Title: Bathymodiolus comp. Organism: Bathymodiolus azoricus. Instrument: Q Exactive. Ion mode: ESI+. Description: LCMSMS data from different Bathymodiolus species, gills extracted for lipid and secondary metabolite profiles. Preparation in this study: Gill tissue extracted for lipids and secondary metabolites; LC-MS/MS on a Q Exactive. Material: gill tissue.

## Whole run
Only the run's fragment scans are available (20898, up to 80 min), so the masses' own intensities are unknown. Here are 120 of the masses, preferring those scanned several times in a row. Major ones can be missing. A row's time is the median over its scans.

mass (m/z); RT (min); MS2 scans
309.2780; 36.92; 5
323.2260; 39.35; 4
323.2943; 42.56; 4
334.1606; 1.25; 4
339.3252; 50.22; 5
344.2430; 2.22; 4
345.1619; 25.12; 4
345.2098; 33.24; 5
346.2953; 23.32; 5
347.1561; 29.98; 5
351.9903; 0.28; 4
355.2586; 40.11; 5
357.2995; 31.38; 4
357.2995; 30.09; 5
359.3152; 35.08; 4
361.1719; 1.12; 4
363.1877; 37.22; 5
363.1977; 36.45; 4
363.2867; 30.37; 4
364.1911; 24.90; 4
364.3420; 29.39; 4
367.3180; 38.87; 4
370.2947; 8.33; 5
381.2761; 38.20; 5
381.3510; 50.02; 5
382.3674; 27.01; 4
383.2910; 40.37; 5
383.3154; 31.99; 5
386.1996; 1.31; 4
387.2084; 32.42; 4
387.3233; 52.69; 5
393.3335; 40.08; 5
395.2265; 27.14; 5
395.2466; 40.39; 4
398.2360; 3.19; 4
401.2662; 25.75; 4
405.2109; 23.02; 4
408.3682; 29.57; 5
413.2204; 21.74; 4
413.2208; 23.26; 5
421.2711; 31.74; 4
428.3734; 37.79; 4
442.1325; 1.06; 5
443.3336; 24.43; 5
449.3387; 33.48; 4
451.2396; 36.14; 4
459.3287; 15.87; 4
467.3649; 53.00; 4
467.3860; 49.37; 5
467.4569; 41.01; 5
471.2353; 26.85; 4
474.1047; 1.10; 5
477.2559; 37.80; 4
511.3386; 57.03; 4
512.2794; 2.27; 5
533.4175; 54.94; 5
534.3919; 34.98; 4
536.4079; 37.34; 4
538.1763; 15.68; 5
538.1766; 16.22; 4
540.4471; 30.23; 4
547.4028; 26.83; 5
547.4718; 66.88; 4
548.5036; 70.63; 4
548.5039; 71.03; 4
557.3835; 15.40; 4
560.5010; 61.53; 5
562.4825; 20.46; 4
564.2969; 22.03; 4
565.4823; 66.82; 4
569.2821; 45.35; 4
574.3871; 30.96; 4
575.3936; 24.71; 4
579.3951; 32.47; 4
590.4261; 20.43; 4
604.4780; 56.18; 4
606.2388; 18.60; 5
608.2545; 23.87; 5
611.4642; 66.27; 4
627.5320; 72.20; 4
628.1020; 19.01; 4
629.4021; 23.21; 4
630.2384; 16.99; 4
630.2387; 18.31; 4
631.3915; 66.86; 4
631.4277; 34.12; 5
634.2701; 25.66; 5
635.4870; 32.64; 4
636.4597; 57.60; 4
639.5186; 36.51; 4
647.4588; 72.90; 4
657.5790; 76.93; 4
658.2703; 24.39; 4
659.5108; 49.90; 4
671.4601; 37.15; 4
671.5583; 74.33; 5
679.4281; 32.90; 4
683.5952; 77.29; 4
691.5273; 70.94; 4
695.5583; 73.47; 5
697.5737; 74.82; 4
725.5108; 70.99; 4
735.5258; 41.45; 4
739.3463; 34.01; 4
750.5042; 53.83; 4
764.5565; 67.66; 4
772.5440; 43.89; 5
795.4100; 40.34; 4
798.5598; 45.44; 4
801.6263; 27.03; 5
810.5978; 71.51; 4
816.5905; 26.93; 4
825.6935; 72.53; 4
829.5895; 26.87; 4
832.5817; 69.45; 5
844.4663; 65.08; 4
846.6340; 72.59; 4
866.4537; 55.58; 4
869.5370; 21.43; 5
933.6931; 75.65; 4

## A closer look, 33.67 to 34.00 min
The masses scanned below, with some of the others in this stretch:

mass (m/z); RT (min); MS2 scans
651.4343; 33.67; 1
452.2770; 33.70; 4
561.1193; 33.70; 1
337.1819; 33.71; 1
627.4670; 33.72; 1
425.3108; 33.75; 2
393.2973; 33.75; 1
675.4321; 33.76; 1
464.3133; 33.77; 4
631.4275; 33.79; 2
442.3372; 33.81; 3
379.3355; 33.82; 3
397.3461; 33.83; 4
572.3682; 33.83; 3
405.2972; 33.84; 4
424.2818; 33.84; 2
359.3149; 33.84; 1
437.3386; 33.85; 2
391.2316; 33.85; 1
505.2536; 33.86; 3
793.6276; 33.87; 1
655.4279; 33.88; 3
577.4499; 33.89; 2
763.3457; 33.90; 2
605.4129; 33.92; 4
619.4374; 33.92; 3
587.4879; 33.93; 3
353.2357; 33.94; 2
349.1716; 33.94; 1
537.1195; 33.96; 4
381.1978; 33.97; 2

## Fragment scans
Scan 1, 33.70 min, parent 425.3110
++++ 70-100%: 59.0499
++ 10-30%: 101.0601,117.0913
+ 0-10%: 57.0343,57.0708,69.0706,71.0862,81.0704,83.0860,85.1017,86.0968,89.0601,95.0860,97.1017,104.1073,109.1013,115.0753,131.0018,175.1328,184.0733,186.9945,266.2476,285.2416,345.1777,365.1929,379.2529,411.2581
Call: Level 3: C21H44O8 | [M+H]+ | PPG (7) or isomer | C(OC(C)COC(C)CO)C(C)OCC(C)OCC(C)OCC(C)OCC(C)O.
Annotated peaks:
- 175.1328 = C9H19O3+
- 117.0913 = C6H13O2+
- 115.0753 = C6H11O2+
- 89.0601 = C4H9O2+
- 59.0499 = C3H7O+
- 57.0343 = C3H5O+

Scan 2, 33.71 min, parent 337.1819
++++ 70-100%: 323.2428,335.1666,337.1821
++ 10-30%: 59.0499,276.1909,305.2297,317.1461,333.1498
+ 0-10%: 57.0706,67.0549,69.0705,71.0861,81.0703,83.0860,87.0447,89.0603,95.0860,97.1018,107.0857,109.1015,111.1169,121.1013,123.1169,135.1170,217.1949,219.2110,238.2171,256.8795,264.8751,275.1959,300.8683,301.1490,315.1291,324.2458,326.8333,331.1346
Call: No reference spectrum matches. No confident formula. Fragments with one fitting formula: 135.1170 C10H15+, 109.1015 C8H13+, 97.1018 C7H13+, 95.0860 C7H11+, 87.0447 C4H7O2+, 83.0860 C6H11+, 81.0703 C6H9+, 69.0705 C5H9+, 59.0499 C3H7O+, 57.0706 C4H9+.

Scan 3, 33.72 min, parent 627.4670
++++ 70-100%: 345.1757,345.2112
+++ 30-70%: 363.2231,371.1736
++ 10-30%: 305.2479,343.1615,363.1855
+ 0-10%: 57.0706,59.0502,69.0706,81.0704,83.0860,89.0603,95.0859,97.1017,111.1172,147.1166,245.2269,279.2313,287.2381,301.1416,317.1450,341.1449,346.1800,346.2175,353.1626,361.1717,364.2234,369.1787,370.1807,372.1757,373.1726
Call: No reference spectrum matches. No confident formula. Fragments with one fitting formula: 97.1017 C7H13+, 95.0859 C7H11+, 83.0860 C6H11+, 57.0706 C4H9+.

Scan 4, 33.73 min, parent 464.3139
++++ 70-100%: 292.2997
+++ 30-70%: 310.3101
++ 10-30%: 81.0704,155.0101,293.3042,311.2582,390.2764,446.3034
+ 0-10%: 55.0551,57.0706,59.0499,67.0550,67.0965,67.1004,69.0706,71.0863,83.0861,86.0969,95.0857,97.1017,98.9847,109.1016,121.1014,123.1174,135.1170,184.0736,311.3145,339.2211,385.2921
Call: Level 3: C23H46NO6P | [M+H]+ | LPE O-18:2 or isomer.
Annotated peaks:
- 390.2764 = C20H41NO4P+ (C3H6O2 lost)
- 310.3101 = C20H40NO+ (C3H7O5P lost)
- 292.2997 = C20H38N+ (C3H9O6P lost)
- 155.0101 = C3H8O5P+
- 135.1170 = C10H15+
- 123.1174 = C9H15+
- 121.1014 = C9H13+
- 109.1016 = C8H13+
- 98.9847 = H4O4P+
- 97.1017 = C7H13+
- 95.0857 = C7H11+
- 83.0861 = C6H11+
- 81.0704 = C6H9+
- 71.0863 = C5H11+

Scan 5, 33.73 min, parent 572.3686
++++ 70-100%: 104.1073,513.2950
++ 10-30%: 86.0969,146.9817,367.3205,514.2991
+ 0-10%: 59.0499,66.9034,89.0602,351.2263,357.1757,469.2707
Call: Ion C28H56NNaO7P+, likely [M+Na]+ of C28H56NO7P; structure open.
Annotated peaks:
- 513.2950 = C25H47NaO7P+ (C3H9N lost)
- 146.9817 = C2H5NaO4P+
- 104.1073 = C5H14NO+
- 86.0969 = C5H12N+
- 59.0499 = C3H7O+

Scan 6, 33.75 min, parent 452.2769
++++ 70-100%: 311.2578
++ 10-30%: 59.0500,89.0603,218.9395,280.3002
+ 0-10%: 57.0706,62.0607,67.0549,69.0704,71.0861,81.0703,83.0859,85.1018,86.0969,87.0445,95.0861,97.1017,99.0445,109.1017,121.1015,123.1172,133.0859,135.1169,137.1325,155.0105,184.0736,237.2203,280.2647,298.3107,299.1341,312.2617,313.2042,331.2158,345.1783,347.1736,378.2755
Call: The ion is C21H43NO7P+. Class: Glycerophospholipids.
Annotated peaks:
- 311.2578 = C19H35O3+ (C2H8NO4P lost)
- 298.3107 = C19H40NO+ (C2H3O6P lost)
- 280.3002 = C19H38N+ (C2H5O7P lost)
- 280.2647 = C18H34NO+ (C3H9O6P lost)
- 184.0736 = C5H15NO4P+
- 155.0105 = C3H8O5P+
- 135.1169 = C10H15+
- 133.0859 = C6H13O3+
- 123.1172 = C9H15+
- 121.1015 = C9H13+
- 109.1017 = C8H13+
- 97.1017 = C7H13+
- 95.0861 = C7H11+
- 89.0603 = C4H9O2+
- 85.1018 = C6H13+
- 83.0859 = C6H11+
- 81.0703 = C6H9+
- 71.0861 = C5H11+
- 69.0704 = C5H9+
- 62.0607 = C2H8NO+
- 59.0500 = C3H7O+
- 57.0706 = C4H9+

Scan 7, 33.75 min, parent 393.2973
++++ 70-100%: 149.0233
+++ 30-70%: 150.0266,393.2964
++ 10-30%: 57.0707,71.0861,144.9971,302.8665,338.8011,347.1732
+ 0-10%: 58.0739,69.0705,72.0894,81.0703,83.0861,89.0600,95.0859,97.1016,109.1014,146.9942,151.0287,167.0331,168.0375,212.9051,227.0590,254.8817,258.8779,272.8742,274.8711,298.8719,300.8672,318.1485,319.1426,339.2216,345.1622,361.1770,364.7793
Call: Best ion formula, uncertain: C22H42NaO4+. The call may need more than this one scan.

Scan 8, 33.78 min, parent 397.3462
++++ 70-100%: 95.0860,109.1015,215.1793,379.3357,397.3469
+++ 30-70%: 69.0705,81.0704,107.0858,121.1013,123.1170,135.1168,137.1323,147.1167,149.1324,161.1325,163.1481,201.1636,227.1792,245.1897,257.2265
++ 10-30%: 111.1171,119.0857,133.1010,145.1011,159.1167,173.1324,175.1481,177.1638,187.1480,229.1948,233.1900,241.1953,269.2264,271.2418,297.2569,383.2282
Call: The ion is C28H45O+. Class: Steroids and steroid derivatives.
Annotated peaks:
- 397.3469 = C28H45O+ (precursor)
- 379.3357 = C28H43+ (H2O lost)
- 271.2418 = C20H31+ (C8H14O lost)
- 269.2264 = C20H29+ (C8H16O lost)
- 257.2265 = C19H29+ (C9H16O lost)
- 245.1897 = C17H25O+ (C11H20 lost)
- 241.1953 = C18H25+ (C10H20O lost)
- 233.1900 = C16H25O+ (C12H20 lost)
- 229.1948 = C17H25+ (C11H20O lost)
- 227.1792 = C17H23+ (C11H22O lost)
- 215.1793 = C16H23+ (C12H22O lost)
- 201.1636 = C15H21+ (C13H24O lost)
- 187.1480 = C14H19+
- 177.1638 = C13H21+
- 175.1481 = C13H19+
- 173.1324 = C13H17+
- 163.1481 = C12H19+
- 161.1325 = C12H17+
- 159.1167 = C12H15+
- 149.1324 = C11H17+
- 147.1167 = C11H15+
- 145.1011 = C11H13+
- 137.1323 = C10H17+
- 135.1168 = C10H15+
- 133.1010 = C10H13+
- 123.1170 = C9H15+
- 121.1013 = C9H13+
- 119.0857 = C9H11+
- 111.1171 = C8H15+
- 109.1015 = C8H13+
- 107.0858 = C8H11+
- 95.0860 = C7H11+
- 81.0704 = C6H9+
- 69.0705 = C5H9+

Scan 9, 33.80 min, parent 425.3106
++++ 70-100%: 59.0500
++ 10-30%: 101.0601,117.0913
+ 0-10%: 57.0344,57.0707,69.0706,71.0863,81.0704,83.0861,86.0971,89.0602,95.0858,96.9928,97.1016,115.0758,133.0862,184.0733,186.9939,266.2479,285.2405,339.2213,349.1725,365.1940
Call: [M+H]+ of C21H44O8. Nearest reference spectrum PPG (7), CC(O)COC(C)COC(C)COC(C)COC(C)COC(C)COC(C)CO; the fit is partial, so an isomer is as likely.
Annotated peaks:
- 117.0913 = C6H13O2+
- 115.0758 = C6H11O2+
- 89.0602 = C4H9O2+
- 59.0500 = C3H7O+
- 57.0344 = C3H5O+

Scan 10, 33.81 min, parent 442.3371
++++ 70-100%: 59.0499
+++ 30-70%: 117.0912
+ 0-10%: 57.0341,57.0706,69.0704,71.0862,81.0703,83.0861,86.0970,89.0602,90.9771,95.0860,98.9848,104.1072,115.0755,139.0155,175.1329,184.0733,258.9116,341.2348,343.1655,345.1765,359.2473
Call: Likely PPG (7), CC(O)COC(C)COC(C)COC(C)COC(C)COC(C)COC(C)CO or a close isomer (C21H44O8, [M+NH4]+).
Possible structures for C21H44O8 [M+NH4]+ (probability):
- PPG (7), CC(O)COC(C)COC(C)COC(C)COC(C)COC(C)COC(C)CO, p=33%
- CC(O)COCC(C)OCC(C)OCC(C)OCC(C)OCC(C)OCC(C)O, p=6%
- not listed, p=61%
Annotated peaks:
- 175.1329 = C9H19O3+
- 117.0912 = C6H13O2+
- 89.0602 = C4H9O2+
- 83.0861 = C6H11+
- 81.0703 = C6H9+
- 59.0499 = C3H7O+
- 57.0706 = C4H9+
- 57.0341 = C3H5O+

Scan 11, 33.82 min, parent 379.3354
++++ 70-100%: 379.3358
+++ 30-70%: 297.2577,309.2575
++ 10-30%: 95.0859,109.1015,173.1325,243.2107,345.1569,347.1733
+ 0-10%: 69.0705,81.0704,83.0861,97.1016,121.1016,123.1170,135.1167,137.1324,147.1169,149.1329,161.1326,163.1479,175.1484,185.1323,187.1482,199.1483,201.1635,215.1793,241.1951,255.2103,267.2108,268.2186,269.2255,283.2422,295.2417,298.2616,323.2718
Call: Best ion formula, uncertain: C28H43+. Another ion of the same compound would help confirm this.
Annotated peaks:
- 379.3358 = C28H43+ (precursor)
- 309.2575 = C23H33+ (C5H10 lost)
- 297.2577 = C22H33+ (C6H10 lost)
- 295.2417 = C22H31+ (C6H12 lost)
- 283.2422 = C21H31+ (C7H12 lost)
- 268.2186 = C20H28+•
- 267.2108 = C20H27+ (C8H16 lost)
- 255.2103 = C19H27+ (C9H16 lost)
- 243.2107 = C18H27+ (C10H16 lost)
- 241.1951 = C18H25+ (C10H18 lost)
- 215.1793 = C16H23+ (C12H20 lost)
- 201.1635 = C15H21+ (C13H22 lost)
- 199.1483 = C15H19+ (C13H24 lost)
- 187.1482 = C14H19+ (C14H24 lost)
- 185.1323 = C14H17+ (C14H26 lost)
- 175.1484 = C13H19+
- 173.1325 = C13H17+
- 163.1479 = C12H19+
- 161.1326 = C12H17+
- 149.1329 = C11H17+
- 147.1169 = C11H15+
- 137.1324 = C10H17+
- 135.1167 = C10H15+
- 123.1170 = C9H15+
- 121.1016 = C9H13+
- 109.1015 = C8H13+
- 97.1016 = C7H13+
- 95.0859 = C7H11+
- 83.0861 = C6H11+
- 81.0704 = C6H9+
- 69.0705 = C5H9+

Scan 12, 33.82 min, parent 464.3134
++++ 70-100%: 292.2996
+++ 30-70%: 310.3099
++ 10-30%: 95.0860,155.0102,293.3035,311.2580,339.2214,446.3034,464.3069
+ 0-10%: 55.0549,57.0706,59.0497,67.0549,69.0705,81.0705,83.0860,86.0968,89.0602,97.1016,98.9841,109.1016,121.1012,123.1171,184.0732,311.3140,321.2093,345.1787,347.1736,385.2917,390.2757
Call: Ion C23H47NO6P+, likely [M+H]+ of C23H46NO6P; structure open. Class: Glycerophospholipids.
Possible structures for C23H46NO6P [M+H]+ (probability):
- CCCCCC=CCC=CCCCCCCCCNCCOP(=O)(O)OCC(O)CO (in silico), p=14%
- not listed, p=86%
Annotated peaks:
- 446.3034 = C23H45NO5P+ (H2O lost)
- 311.2580 = C19H35O3+ (C4H12NO3P lost)
- 292.2996 = C20H38N+ (C3H9O6P lost)
- 184.0732 = C5H15NO4P+
- 155.0102 = C3H8O5P+
- 121.1012 = C9H13+
- 109.1016 = C8H13+
- 98.9841 = H4O4P+
- 97.1016 = C7H13+
- 95.0860 = C7H11+
- 86.0968 = C5H12N+
- 83.0860 = C6H11+
- 81.0705 = C6H9+
- 69.0705 = C5H9+
- 57.0706 = C4H9+

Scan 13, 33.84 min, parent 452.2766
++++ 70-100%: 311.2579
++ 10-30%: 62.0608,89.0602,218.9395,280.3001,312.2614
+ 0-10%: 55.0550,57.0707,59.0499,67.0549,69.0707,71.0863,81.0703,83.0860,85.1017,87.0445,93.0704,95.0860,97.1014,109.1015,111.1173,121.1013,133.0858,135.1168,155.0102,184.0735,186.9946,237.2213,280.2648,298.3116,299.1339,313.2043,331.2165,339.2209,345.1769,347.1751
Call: Lipid: LPE 16:1 (C21H42NO7P, [M+H]+). The chain is known only by its carbons and double bonds.
Annotated peaks:
- 311.2579 = C19H35O3+ (C2H8NO4P lost)
- 298.3116 = C19H40NO+ (C2H3O6P lost)
- 280.3001 = C19H38N+ (C2H5O7P lost)
- 280.2648 = C18H34NO+ (C3H9O6P lost)
- 155.0102 = C3H8O5P+
- 135.1168 = C10H15+
- 133.0858 = C6H13O3+
- 121.1013 = C9H13+
- 97.1014 = C7H13+
- 95.0860 = C7H11+
- 89.0602 = C4H9O2+
- 83.0860 = C6H11+
- 81.0703 = C6H9+
- 71.0863 = C5H11+
- 69.0707 = C5H9+
- 67.0549 = C5H7+
- 62.0608 = C2H8NO+
- 59.0499 = C3H7O+
- 57.0707 = C4H9+

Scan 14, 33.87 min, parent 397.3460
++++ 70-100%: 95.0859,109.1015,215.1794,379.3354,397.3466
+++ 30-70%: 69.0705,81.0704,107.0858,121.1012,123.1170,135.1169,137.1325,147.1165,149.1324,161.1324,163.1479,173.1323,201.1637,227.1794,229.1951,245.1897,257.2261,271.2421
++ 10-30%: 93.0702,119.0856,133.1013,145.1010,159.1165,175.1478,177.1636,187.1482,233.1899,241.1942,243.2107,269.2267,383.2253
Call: The ion is C28H45O+.
Annotated peaks:
- 397.3466 = C28H45O+ (precursor)
- 379.3354 = C28H43+ (H2O lost)
- 271.2421 = C20H31+ (C8H14O lost)
- 269.2267 = C20H29+ (C8H16O lost)
- 257.2261 = C19H29+ (C9H16O lost)
- 245.1897 = C17H25O+ (C11H20 lost)
- 243.2107 = C18H27+ (C10H18O lost)
- 233.1899 = C16H25O+ (C12H20 lost)
- 229.1951 = C17H25+ (C11H20O lost)
- 227.1794 = C17H23+ (C11H22O lost)
- 215.1794 = C16H23+ (C12H22O lost)
- 201.1637 = C15H21+ (C13H24O lost)
- 187.1482 = C14H19+
- 177.1636 = C13H21+
- 175.1478 = C13H19+
- 173.1323 = C13H17+
- 163.1479 = C12H19+
- 161.1324 = C12H17+
- 159.1165 = C12H15+
- 149.1324 = C11H17+
- 147.1165 = C11H15+
- 145.1010 = C11H13+
- 137.1325 = C10H17+
- 135.1169 = C10H15+
- 133.1013 = C10H13+
- 123.1170 = C9H15+
- 121.1012 = C9H13+
- 119.0856 = C9H11+
- 109.1015 = C8H13+
- 107.0858 = C8H11+
- 95.0859 = C7H11+
- 93.0702 = C7H9+
- 81.0704 = C6H9+
- 69.0705 = C5H9+

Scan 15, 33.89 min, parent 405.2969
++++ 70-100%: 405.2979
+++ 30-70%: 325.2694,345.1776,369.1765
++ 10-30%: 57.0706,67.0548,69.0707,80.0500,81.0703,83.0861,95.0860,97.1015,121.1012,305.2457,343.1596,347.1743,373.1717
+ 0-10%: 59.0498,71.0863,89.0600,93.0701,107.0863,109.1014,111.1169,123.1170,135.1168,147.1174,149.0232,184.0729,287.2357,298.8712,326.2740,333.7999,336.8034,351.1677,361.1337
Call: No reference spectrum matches. No confident formula. Fragments with one fitting formula: 147.1174 C11H15+, 135.1168 C10H15+, 123.1170 C9H15+, 121.1012 C9H13+, 111.1169 C8H15+, 109.1014 C8H13+, 107.0863 C8H11+, 97.1015 C7H13+, 95.0860 C7H11+, 93.0701 C7H9+, 89.0600 C4H9O2+, 83.0861 C6H11+, 81.0703 C6H9+, 80.0500 C5H6N+, 71.0863 C5H11+, 69.0707 C5H9+, 67.0548 C5H7+, 59.0498 C3H7O+, 57.0706 C4H9+.

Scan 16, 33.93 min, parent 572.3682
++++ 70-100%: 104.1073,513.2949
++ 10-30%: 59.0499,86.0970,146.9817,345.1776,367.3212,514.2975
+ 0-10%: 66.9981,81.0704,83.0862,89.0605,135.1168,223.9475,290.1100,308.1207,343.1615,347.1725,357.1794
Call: Ion C28H56NNaO7P+, likely [M+Na]+ of C28H56NO7P; structure open. Class: Glycerophospholipids.
Annotated peaks:
- 513.2949 = C25H47NaO7P+ (C3H9N lost)
- 367.3212 = C23H43O3+
- 146.9817 = C2H5NaO4P+
- 135.1168 = C10H15+
- 104.1073 = C5H14NO+
- 86.0970 = C5H12N+
- 59.0499 = C3H7O+

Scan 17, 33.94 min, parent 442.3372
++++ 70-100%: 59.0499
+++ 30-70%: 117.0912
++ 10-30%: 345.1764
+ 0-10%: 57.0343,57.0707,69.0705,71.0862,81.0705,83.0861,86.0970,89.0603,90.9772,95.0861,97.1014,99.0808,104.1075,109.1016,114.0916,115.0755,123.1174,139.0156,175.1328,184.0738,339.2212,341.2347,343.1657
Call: Likely PPG (7), CC(O)COC(C)COC(C)COC(C)COC(C)COC(C)COC(C)CO or a close isomer (C21H44O8, [M+NH4]+).
Possible structures for C21H44O8 [M+NH4]+ (probability):
- PPG (7), CC(O)COC(C)COC(C)COC(C)COC(C)COC(C)COC(C)CO, p=32%
- CC(O)COCC(C)OCC(C)OCC(C)OCC(C)OCC(C)OCC(C)O, p=6%
- not listed, p=62%
Annotated peaks:
- 175.1328 = C9H19O3+
- 117.0912 = C6H13O2+
- 109.1016 = C8H13+
- 89.0603 = C4H9O2+
- 83.0861 = C6H11+
- 81.0705 = C6H9+
- 59.0499 = C3H7O+
- 57.0707 = C4H9+
- 57.0343 = C3H5O+

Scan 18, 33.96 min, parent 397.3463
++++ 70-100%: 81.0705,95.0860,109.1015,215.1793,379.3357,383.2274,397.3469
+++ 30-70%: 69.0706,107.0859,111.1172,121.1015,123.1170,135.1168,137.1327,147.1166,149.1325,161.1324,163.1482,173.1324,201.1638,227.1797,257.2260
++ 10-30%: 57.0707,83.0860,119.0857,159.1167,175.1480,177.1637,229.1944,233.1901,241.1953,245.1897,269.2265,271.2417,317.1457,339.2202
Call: Level 3: related to the [M+H-H2O]+ ion of 24(S)-hydroxycholesterol, CC(C)C(O)CCC(C)C1CCC2C3CC=C4CC(O)CCC4(C)C3CCC12C, with +C (+12.0000 Da). 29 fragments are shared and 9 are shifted. Ion formula C28H45O+. The link is tentative.
Annotated peaks:
- 397.3469 = C28H45O+ (precursor)
- 379.3357 = C28H43+ (H2O lost)
- 269.2265 = C20H29+ (C8H16O lost)
- 257.2260 = C19H29+ (C9H16O lost)
- 241.1953 = C18H25+ (C10H20O lost)
- 227.1797 = C17H23+ (C11H22O lost)
- 215.1793 = C16H23+ (C12H22O lost)
- 201.1638 = C15H21+ (C13H24O lost)
- 177.1637 = C13H21+
- 175.1480 = C13H19+
- 173.1324 = C13H17+
- 163.1482 = C12H19+
- 161.1324 = C12H17+
- 159.1167 = C12H15+
- 149.1325 = C11H17+
- 147.1166 = C11H15+
- 137.1327 = C10H17+
- 135.1168 = C10H15+
- 123.1170 = C9H15+
- 121.1015 = C9H13+
- 119.0857 = C9H11+
- 111.1172 = C8H15+
- 109.1015 = C8H13+
- 107.0859 = C8H11+
- 95.0860 = C7H11+
- 83.0860 = C6H11+
- 81.0705 = C6H9+
- 69.0706 = C5H9+
- 57.0707 = C4H9+

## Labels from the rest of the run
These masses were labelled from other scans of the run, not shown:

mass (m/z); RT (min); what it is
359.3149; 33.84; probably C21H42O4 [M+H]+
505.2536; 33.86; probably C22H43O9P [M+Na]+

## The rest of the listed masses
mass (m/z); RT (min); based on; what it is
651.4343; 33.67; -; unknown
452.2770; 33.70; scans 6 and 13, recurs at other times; LPE 16:1, C21H42NO7P [M+H]+ (perhaps background, or a peak's tail)
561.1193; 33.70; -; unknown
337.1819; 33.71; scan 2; unknown
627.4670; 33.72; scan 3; unknown
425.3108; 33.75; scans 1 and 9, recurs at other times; tentatively PPG (7) or an isomer, C21H44O8 [M+H]+, usually a lab contaminant (perhaps background, or a peak's tail)
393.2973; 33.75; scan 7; tentatively C22H42NaO4+
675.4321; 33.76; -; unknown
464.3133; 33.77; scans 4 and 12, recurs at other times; tentatively LPE O-18:2 or an isomer, C23H46NO6P [M+H]+ (perhaps background, or a peak's tail)
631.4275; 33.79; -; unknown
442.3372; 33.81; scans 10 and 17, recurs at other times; likely PPG (7) or an isomer, C21H44O8 [M+NH4]+, usually a lab contaminant (perhaps background, or a peak's tail)
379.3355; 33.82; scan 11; tentatively C28H43+
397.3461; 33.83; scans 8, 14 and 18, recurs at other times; C28H45O+ (perhaps background, or a peak's tail)
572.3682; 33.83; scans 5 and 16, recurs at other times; probably C28H56NO7P [M+Na]+ (perhaps background, or a peak's tail)
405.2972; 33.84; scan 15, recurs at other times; unknown (perhaps background, or a peak's tail)
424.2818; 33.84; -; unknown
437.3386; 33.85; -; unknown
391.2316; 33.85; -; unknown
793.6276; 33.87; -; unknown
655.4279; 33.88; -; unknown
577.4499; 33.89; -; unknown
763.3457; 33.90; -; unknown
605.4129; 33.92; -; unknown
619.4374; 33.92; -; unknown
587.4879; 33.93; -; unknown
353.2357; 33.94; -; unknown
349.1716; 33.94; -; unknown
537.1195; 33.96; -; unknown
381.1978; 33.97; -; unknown